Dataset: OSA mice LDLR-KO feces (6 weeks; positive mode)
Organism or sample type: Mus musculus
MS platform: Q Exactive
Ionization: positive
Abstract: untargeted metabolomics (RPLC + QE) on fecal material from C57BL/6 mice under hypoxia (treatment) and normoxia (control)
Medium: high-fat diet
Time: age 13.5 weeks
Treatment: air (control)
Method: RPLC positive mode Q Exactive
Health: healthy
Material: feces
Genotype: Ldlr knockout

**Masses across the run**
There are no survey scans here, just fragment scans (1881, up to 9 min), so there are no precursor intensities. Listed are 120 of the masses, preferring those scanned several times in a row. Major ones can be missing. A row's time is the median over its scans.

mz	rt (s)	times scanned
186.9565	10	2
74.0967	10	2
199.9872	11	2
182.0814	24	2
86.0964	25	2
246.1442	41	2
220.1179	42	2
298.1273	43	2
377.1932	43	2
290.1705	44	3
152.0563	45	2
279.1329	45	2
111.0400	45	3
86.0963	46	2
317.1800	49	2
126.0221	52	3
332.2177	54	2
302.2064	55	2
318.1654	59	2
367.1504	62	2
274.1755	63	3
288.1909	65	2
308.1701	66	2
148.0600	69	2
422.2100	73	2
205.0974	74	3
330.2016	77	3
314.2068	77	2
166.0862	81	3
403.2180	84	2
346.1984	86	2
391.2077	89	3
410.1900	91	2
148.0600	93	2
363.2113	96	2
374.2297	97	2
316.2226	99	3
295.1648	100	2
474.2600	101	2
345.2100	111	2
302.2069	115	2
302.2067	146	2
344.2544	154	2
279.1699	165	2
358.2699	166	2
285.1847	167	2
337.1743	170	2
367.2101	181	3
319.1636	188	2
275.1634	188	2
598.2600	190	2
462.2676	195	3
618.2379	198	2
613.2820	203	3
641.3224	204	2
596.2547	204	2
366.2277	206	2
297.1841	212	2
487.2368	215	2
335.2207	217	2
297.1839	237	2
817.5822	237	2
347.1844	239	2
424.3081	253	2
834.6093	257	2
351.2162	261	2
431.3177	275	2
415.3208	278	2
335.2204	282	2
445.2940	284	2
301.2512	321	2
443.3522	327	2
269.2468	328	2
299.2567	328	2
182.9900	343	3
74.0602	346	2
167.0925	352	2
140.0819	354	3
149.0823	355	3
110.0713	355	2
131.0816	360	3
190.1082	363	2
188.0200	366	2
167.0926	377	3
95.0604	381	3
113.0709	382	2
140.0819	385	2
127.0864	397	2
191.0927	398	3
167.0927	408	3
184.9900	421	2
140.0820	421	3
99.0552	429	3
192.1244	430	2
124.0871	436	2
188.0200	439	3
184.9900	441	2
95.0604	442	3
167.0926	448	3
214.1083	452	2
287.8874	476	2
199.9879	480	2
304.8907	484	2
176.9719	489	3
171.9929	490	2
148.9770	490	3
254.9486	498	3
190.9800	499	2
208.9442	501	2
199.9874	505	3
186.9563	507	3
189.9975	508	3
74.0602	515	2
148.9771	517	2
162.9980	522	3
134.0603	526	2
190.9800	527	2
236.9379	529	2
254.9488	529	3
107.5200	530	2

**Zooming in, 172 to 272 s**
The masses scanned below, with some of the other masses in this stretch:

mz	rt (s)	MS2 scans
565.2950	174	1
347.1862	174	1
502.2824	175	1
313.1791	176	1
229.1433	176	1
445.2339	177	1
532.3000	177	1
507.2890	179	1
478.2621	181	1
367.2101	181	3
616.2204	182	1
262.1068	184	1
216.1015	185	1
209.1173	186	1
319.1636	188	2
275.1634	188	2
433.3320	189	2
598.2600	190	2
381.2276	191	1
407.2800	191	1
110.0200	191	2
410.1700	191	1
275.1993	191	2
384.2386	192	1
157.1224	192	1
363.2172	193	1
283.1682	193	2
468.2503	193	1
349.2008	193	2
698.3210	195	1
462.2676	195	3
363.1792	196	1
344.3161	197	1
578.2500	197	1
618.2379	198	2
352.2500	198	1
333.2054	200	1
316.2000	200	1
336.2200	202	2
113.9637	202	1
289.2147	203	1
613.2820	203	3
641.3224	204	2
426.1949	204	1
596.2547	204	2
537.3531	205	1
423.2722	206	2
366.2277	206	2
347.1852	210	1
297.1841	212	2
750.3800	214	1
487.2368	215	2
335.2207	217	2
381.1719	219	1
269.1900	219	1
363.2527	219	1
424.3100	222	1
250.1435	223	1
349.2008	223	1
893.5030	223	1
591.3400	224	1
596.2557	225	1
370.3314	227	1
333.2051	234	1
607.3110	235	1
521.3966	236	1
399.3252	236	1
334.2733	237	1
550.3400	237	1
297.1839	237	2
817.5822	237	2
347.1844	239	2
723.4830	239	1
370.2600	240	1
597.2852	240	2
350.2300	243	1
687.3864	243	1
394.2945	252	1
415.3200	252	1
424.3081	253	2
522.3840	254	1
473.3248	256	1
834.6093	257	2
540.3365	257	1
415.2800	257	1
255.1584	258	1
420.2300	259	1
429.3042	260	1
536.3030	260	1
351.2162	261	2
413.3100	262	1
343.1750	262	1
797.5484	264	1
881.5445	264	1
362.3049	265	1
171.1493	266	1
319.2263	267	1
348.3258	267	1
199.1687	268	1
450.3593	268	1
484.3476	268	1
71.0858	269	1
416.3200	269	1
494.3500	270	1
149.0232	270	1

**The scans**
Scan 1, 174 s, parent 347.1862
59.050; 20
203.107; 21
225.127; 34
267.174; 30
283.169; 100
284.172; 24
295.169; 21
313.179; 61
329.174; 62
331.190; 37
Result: Ion formula probably C20H27O5+. Estimated probability 0.80.

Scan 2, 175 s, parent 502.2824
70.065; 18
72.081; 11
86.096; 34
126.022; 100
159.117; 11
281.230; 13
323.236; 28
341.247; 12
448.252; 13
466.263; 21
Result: Fragment formulas: 466.263 C25H40NO5S+, 323.236 C23H31O+, 281.230 C18H33S+, 126.022 C2H8NO3S+, 86.096 C5H12N+, 70.065 C4H8N+. Likely formula C25H43NO7S ([M+H]+, ion C25H44NO7S+). Estimated probability 0.97. Class: Steroids and steroid derivatives.
Structure candidates for C25H43NO7S [M+H]+, most likely first: CC(CC(=O)NCCS(=O)(=O)O)C1CCC2C3C(O)C(O)C4CC(O)CCC4(C)C3CCC12C (in silico), p=0.13 | CC(CC(=O)NCCS(=O)(=O)O)C1CCC2C3C(O)CC4CC(O)CCC4(C)C3CC(O)C12C, p=0.06 | CC12CCC(O)CC1CC(O)C1C2CCC2(C)C(C(CO)CC(=O)NCCS(=O)(=O)O)CCC12 (in silico), p=0.03 | something else, p=0.78

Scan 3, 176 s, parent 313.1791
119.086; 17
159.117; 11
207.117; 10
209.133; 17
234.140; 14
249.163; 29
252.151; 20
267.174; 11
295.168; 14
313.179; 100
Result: The ion is C20H25O3+. Estimated probability 1.00.

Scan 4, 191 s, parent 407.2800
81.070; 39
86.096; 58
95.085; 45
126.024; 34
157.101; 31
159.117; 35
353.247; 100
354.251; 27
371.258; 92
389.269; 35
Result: Mass differences fit H2O to 389.269, 2 H2O to 371.258, 3 H2O to 353.247. By mass alone: 159.117 C12H15+, 157.101 C12H13+, 95.085 C7H11+, 86.096 C5H12N+, 81.070 C6H9+. Often a marker: 86.096 (leucine or isoleucine immonium); isomers are possible.

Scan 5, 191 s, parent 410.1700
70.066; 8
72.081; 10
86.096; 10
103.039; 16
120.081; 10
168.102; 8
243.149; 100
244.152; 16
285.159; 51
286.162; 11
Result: By mass alone: 120.081 C8H10N+, 103.039 C4H7O3+, 86.096 C5H12N+, 72.081 C4H10N+, 70.066 C4H8N+.

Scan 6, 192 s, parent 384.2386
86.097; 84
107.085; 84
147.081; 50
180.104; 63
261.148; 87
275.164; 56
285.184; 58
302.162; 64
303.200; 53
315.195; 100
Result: Fragment formulas: 302.162 C14H24NO6+, 285.184 C19H25O2+, 275.164 C17H23O3+, 107.085 C8H11+. The ion is C20H34NO6+. Estimated probability 0.92.

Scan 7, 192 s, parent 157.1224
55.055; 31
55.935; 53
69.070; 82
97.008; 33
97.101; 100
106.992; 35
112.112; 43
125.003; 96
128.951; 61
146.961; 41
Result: Mass differences fit C2H4O2 to 97.101. By mass alone: 112.112 C7H14N+, 97.101 C7H13+, 69.070 C5H9+, 55.055 C4H7+.

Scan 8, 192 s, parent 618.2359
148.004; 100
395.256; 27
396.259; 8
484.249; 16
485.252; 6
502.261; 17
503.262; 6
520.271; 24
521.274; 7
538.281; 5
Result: Tentatively 3-Sulfocholyltaurine, CC(CCC(=O)NCCS(=O)(=O)O)C1CCC2C3C(O)CC4CC(OS(=O)(=O)O)CCC4(C)C3CC(O)C12C or a related isomer (C26H45NO10S2, [M+Na]+). Estimated probability 0.52. Class: Steroids and steroid derivatives.
Structure candidates for C26H45NO10S2 [M+Na]+, most likely first: 3-Sulfocholyltaurine, CC(CCC(=O)NCCS(=O)(=O)O)C1CCC2C3C(O)CC4CC(OS(=O)(=O)O)CCC4(C)C3CC(O)C12C, p=0.14 | CC(CCC(=O)NCCS(=O)(=O)O)C1CCC2C3C(OS(=O)(=O)O)CC4CC(O)CCC4(C)C3CC(O)C12C, p=0.09 | CC(CCC(=O)NCCS(=O)(=O)O)C1CCC2C3C(OS(=O)(=O)O)C(O)C4CC(O)CCC4(C)C3CCC12C, p=0.07 | something else, p=0.70

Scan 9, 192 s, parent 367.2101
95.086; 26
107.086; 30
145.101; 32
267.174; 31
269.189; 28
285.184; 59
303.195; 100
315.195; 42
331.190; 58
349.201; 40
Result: Mass differences fit H2O to 349.201, 2 H2O to 331.190, CH2O2 + H2O to 303.195. By mass alone: 145.101 C11H13+, 107.086 C8H11+, 95.086 C7H11+.

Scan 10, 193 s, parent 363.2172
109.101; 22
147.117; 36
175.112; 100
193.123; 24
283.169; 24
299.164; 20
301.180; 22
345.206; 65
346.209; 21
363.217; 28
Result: Mass differences fit H2O to 345.206. By mass alone: 147.117 C11H15+, 109.101 C8H13+.

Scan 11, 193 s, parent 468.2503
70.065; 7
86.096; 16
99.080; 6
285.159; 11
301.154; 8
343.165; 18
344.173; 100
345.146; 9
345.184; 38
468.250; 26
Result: By mass alone: 86.096 C5H12N+, 70.065 C4H8N+. Often a marker: 86.096 (leucine or isoleucine immonium); isomers are possible. Tentative formulas, best first: C24H39NO6P+, score 0.27; C26H34N3O5+, score 0.16.

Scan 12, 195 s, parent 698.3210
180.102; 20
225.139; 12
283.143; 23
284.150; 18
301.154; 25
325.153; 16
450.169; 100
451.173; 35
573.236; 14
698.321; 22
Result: Likely formula C35H47N5O8S ([M+H]+, ion C35H48N5O8S+). Estimated probability 0.85. Class: Tetrapyrroles and derivatives.

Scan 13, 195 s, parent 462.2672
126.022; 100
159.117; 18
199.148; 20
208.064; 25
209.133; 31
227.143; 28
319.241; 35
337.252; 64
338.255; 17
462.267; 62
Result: Ion formula probably C26H40NO4S+. Estimated probability 0.64.

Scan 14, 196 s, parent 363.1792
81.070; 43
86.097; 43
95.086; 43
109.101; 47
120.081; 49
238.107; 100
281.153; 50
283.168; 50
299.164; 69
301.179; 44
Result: Mass differences fit CH2O2 + H2O to 299.164. By mass alone: 120.081 C8H10N+, 109.101 C8H13+, 95.086 C7H11+, 86.097 C5H12N+, 81.070 C6H9+. Often a marker: 120.081 (phenylalanine immonium), 86.097 (leucine or isoleucine immonium); isomers are possible.

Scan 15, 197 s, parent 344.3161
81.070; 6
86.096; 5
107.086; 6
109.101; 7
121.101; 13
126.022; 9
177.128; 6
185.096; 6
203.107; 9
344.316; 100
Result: By mass alone: 121.101 C9H13+, 109.101 C8H13+, 107.086 C8H11+, 86.096 C5H12N+, 81.070 C6H9+. Often a marker: 86.096 (leucine or isoleucine immonium); isomers are possible.

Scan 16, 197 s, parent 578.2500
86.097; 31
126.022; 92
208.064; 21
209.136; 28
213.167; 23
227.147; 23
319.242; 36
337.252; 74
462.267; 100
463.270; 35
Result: Tentatively 3-Sulfocholyltaurine, CC(CCC(=O)NCCS(=O)(=O)O)C1CCC2C3C(O)CC4CC(OS(=O)(=O)O)CCC4(C)C3CC(O)C12C or a related isomer (C26H45NO10S2, [M+H-H2O]+). Estimated probability 0.52. Class: Steroids and steroid derivatives.
Structure candidates, most likely first: 3-Sulfocholyltaurine, CC(CCC(=O)NCCS(=O)(=O)O)C1CCC2C3C(O)CC4CC(OS(=O)(=O)O)CCC4(C)C3CC(O)C12C as [M+H-H2O]+, p=0.20 | CC(CCC(=O)NCCS(=O)(=O)O)C1CCC2C3C(OS(=O)(=O)O)CC4CC(O)CCC4(C)C3CC(O)C12C as [M+H-H2O]+, p=0.07 | CC(CCC(=O)NCCS(=O)(=O)O)C1CCC2C3C(O)C=C4CC(OS(=O)(=O)O)CCC4(C)C3CCC12C as [M+H]+, p=0.06 | something else, p=0.67

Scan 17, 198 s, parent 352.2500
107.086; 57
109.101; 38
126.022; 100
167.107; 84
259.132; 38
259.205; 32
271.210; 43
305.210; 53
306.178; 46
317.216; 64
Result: Likely formula C20H30O4 ([M+NH4]+, ion C20H34NO4+). This scan alone may not settle the call. Estimated probability 0.87.
Structure candidates for C20H30O4 [M+NH4]+, most likely first: 9,13-Epidioxy-8(14)-abieten-18-oic acid, CC(C)C12C=C3CCC4C(C)(C(=O)O)CCCC4(C)C3(CC1)OO2, p=0.13 | something else, p=0.87

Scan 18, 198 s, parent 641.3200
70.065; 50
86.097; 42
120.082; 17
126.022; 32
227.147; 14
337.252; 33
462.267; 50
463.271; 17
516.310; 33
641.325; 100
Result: By mass alone: 86.097 C5H12N+, 70.065 C4H8N+. Often a marker: 86.097 (leucine or isoleucine immonium), 70.065 (proline immonium); isomers are possible.

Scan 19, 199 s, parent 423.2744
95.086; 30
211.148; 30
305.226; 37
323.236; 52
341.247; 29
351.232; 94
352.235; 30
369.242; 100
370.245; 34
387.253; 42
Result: Mass differences fit 2 H2O to 387.253, 3 H2O to 369.242. By mass alone: 95.086 C7H11+.

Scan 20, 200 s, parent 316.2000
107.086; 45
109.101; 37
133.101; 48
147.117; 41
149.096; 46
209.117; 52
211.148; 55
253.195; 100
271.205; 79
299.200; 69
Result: By mass alone: 147.117 C11H15+, 133.101 C10H13+, 109.101 C8H13+, 107.086 C8H11+.

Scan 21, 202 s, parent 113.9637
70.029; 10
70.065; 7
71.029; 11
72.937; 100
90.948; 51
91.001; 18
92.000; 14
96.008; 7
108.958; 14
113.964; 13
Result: Likely iron adduct ion: FeC2H4NO+. Estimated probability 0.97.

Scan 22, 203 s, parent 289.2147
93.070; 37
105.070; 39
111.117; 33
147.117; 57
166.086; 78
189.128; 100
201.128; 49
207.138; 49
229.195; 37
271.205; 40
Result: Mass differences fit H2O to 271.205, C2H4O2 to 229.195. The ion is C19H29O2+. This scan alone may not settle the call. Estimated probability 0.91.
Structure candidates for C19H28O2 [M+H]+, most likely first: CC12CCC3C(CC=C4CC(O)CCC43C)C1CC=C2O, p=0.19 | CC12CCCC1C1CCC3CC(=O)C(=O)CC3(C)C1CC2, p=0.08 | Trestolone, CC1C=C2CC(=O)CCC2C2CCC3(C)C(O)CCC3C12, p=0.03 | something else, p=0.70

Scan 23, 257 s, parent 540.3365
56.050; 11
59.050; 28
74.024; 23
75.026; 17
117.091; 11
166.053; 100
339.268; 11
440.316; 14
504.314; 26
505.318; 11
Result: Mass differences fit 2 H2O to 504.314. Ion formula probably C29H50NO6S+. Estimated probability 0.54.

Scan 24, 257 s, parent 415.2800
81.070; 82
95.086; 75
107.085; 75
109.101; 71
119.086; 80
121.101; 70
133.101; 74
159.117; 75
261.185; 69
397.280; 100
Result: Ion formula probably C24H40NaO4+. Estimated probability 0.84.

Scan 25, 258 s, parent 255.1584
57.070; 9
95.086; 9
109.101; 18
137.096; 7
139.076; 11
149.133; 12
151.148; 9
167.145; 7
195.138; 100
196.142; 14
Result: Mass differences fit C2H4O2 to 195.138, C6H10O4 to 109.101. Assigned product ions: 195.138 C12H19O2+, 149.133 C11H17+, 109.101 C8H13+. Likely formula C14H22O4 ([M+H]+, ion C14H23O4+). Estimated probability 0.88.

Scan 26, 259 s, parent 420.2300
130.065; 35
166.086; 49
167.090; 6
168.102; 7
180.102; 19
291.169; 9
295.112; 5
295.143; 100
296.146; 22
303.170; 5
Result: Likely formula C25H29N3O3 ([M+H]+, ion C25H30N3O3+). Estimated probability 0.80.

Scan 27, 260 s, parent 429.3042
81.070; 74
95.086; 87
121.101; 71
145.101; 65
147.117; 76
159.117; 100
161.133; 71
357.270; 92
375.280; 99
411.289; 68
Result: Ion formula probably C21H41N4O5+. The call may need more than this one scan. Estimated probability 0.67.

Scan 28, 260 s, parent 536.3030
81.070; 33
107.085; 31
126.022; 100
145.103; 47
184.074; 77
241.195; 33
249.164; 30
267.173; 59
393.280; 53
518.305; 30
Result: By mass alone: 107.085 C8H11+, 81.070 C6H9+. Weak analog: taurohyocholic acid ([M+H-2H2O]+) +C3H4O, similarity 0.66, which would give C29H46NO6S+.

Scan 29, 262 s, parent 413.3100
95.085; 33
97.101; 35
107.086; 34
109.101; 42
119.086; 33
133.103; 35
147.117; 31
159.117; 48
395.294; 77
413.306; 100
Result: By mass alone: 159.117 C12H15+, 109.101 C8H13+, 107.086 C8H11+, 97.101 C7H13+, 95.085 C7H11+.

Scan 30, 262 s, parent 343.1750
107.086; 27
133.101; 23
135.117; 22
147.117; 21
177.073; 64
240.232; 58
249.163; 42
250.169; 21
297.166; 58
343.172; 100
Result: By mass alone: 147.117 C11H15+, 135.117 C10H15+, 133.101 C10H13+, 107.086 C8H11+.

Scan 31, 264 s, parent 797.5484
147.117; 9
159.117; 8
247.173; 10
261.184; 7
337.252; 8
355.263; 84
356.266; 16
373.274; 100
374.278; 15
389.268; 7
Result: By mass alone: 147.117 C11H15+.

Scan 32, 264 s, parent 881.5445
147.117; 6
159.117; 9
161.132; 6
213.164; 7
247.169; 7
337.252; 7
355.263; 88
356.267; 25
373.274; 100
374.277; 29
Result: Ion formula probably C49H78NaO12+. This ion alone may not settle the call. Estimated probability 0.54.

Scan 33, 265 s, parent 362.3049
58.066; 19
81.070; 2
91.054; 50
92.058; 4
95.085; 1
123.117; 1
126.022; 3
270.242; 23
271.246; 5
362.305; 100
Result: [M]+ of C23H40NO2; probably C[N+](C)(CCCCCCCCCCCCCC(=O)O)Cc1ccccc1 or a near isomer. Estimated probability 0.76. Class: Benzene and substituted derivatives.

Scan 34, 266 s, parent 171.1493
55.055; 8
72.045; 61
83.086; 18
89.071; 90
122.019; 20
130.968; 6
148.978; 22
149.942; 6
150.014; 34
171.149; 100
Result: Fragment formulas: 89.071 C3H9N2O+, 72.045 C3H6NO+. Tentatively 3-Cyclohexyl-1,1-dimethylurea, CN(C)C(=O)NC1CCCCC1 (C9H18N2O, [M+H]+). Estimated probability 0.62.
Structure candidates for C9H18N2O [M+H]+, most likely first: 3-Cyclohexyl-1,1-dimethylurea, CN(C)C(=O)NC1CCCCC1, p=0.62 | something else, p=0.38

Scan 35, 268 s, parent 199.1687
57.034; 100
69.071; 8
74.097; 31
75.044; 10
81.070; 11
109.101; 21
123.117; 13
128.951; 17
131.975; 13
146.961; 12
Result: Likely formula C12H22O2 ([M+H]+, ion C12H23O2+). Estimated probability 0.88.

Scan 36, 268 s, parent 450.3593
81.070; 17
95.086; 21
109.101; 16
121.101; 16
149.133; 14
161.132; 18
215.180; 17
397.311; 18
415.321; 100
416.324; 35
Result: Mass differences fit H2O + NH3 to 415.321. Likely formula C27H44O4 ([M+NH4]+, ion C27H48NO4+). Estimated probability 0.81. Class: Steroids and steroid derivatives.

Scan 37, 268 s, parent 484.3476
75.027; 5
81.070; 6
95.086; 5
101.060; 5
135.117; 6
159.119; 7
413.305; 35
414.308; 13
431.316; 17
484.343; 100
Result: By mass alone: 135.117 C10H15+, 95.086 C7H11+, 81.070 C6H9+.

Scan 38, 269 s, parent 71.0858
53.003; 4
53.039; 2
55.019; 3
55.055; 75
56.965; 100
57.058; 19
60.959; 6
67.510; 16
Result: The ion is C5H11+. Some main peaks are unassigned, so the spectrum may be mixed.

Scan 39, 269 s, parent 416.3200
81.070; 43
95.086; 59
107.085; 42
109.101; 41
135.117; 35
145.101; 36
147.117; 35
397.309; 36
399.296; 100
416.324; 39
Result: Mass differences fit NH3 to 399.296. By mass alone: 145.101 C11H13+, 109.101 C8H13+, 107.085 C8H11+, 95.086 C7H11+, 81.070 C6H9+. Tentative formulas, best first: C23H46NO3S+, score 0.50.

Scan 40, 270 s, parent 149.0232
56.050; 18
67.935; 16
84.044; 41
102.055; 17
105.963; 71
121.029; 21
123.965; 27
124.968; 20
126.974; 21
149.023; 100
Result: Mass differences fit CO to 121.029. Ion formula probably C8H5O3+. May be an in-source fragment. Some main peaks are unassigned, so the spectrum may be mixed.

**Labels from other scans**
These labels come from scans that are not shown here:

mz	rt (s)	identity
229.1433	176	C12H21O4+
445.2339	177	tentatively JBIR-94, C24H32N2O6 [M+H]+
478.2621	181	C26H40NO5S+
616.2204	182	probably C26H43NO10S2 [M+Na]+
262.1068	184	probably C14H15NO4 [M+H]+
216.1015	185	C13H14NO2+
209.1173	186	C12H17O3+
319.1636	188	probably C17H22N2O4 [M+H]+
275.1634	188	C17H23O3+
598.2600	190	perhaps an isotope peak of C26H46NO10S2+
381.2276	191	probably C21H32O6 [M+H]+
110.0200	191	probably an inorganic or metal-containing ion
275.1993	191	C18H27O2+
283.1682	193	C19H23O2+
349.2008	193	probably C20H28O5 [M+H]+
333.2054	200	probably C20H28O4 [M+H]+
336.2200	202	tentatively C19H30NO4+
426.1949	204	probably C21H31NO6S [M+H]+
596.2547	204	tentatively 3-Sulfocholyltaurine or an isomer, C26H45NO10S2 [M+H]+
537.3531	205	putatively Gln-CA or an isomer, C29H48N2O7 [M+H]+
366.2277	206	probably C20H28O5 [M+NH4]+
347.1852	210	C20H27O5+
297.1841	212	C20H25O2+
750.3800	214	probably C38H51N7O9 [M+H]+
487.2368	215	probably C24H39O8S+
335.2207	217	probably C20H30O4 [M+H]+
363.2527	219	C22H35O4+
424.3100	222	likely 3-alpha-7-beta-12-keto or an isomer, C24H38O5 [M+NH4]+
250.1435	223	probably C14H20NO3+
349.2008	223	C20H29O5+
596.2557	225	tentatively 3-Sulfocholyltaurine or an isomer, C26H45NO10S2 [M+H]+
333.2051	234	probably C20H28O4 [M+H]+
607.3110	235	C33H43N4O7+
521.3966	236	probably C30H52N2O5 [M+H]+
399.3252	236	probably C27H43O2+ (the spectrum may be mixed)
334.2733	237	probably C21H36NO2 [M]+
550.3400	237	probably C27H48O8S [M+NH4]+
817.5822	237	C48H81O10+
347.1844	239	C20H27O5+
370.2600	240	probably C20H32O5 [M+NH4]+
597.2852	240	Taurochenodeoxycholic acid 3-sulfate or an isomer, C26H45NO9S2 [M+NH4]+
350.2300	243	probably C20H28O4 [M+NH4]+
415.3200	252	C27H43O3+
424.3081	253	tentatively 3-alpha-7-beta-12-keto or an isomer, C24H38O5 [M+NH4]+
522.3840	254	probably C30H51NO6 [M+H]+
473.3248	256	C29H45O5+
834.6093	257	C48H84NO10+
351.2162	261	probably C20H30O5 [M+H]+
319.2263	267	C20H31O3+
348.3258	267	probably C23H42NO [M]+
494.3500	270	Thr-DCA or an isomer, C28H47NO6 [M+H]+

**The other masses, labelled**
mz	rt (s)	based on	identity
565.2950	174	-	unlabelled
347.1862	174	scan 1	tentatively C20H27O5+
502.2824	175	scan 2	probably C25H43NO7S [M+H]+
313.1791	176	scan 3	C20H25O3+
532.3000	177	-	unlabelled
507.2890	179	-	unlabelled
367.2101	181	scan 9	unlabelled
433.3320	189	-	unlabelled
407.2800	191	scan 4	unlabelled
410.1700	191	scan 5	unlabelled
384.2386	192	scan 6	C20H34NO6+
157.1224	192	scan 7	unlabelled
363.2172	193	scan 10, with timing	probably [M+H-H2O]+ of the molecule that gives 381.2276 (C21H32O6)
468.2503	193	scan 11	unlabelled
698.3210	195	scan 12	probably C35H47N5O8S [M+H]+
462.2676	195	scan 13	tentatively C26H40NO4S+
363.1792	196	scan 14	unlabelled
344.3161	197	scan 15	unlabelled
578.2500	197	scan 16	tentatively 3-Sulfocholyltaurine or an isomer, C26H45NO10S2 [M+H-H2O]+
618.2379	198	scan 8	tentatively 3-Sulfocholyltaurine or an isomer, C26H45NO10S2 [M+Na]+
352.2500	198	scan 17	probably C20H30O4 [M+NH4]+
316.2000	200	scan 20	unlabelled
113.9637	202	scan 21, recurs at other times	probably an iron adduct ion (perhaps background, or a peak's tail)
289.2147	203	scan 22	probably C19H29O2+
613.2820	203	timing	probably [M+NH4]+ of the molecule that gives 596.2547 (tentatively 3-Sulfocholyltaurine or an isomer)
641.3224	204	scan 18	unlabelled
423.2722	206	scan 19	unlabelled
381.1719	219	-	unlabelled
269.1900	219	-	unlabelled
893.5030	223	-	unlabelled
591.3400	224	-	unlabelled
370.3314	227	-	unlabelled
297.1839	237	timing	probably [M+H-2H2O]+ of the molecule that gives 333.2051 (C20H28O4)
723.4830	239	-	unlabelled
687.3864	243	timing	probably [2M+Na]+ of the molecule that gives 350.2300 (C20H28O4)
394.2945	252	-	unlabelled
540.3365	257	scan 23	tentatively C29H50NO6S+
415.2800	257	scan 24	tentatively C24H40NaO4+
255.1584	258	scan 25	probably C14H22O4 [M+H]+
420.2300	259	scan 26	probably C25H29N3O3 [M+H]+
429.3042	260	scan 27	tentatively C21H41N4O5+
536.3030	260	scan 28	unlabelled
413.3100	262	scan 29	unlabelled
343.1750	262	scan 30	unlabelled
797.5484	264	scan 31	unlabelled
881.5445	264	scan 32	tentatively C49H78NaO12+
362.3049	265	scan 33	likely C[N+](C)(CCCCCCCCCCCCCC(=O)O)Cc1ccccc1 or an isomer, C23H40NO2 [M]+
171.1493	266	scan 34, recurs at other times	tentatively 3-Cyclohexyl-1,1-dimethylurea, C9H18N2O [M+H]+ (perhaps background, or a peak's tail)
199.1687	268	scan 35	probably C12H22O2 [M+H]+
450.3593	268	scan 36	probably C27H44O4 [M+NH4]+
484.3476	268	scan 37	unlabelled
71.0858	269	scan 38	probably C5H11+ (the spectrum may be mixed)
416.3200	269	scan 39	unlabelled
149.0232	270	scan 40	tentatively C8H5O3+ (the spectrum may be mixed)

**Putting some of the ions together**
- At 191 s, 2 masses probably come from one molecule, C21H32O6: 381.2276 [M+H]+ and 363.2172 [M+H-H2O]+.
- At 204 s, 2 masses probably come from one molecule, tentatively 3-Sulfocholyltaurine or an isomer (C26H45NO10S2): 596.2547 [M+H]+ and 613.2820 [M+NH4]+.
- At 234 s, 2 masses probably come from one molecule, C20H28O4: 333.2051 [M+H]+ and 297.1839 [M+H-2H2O]+.
- At 243 s, 2 masses probably come from one molecule, C20H28O4: 350.2300 [M+NH4]+ and 687.3864 [2M+Na]+.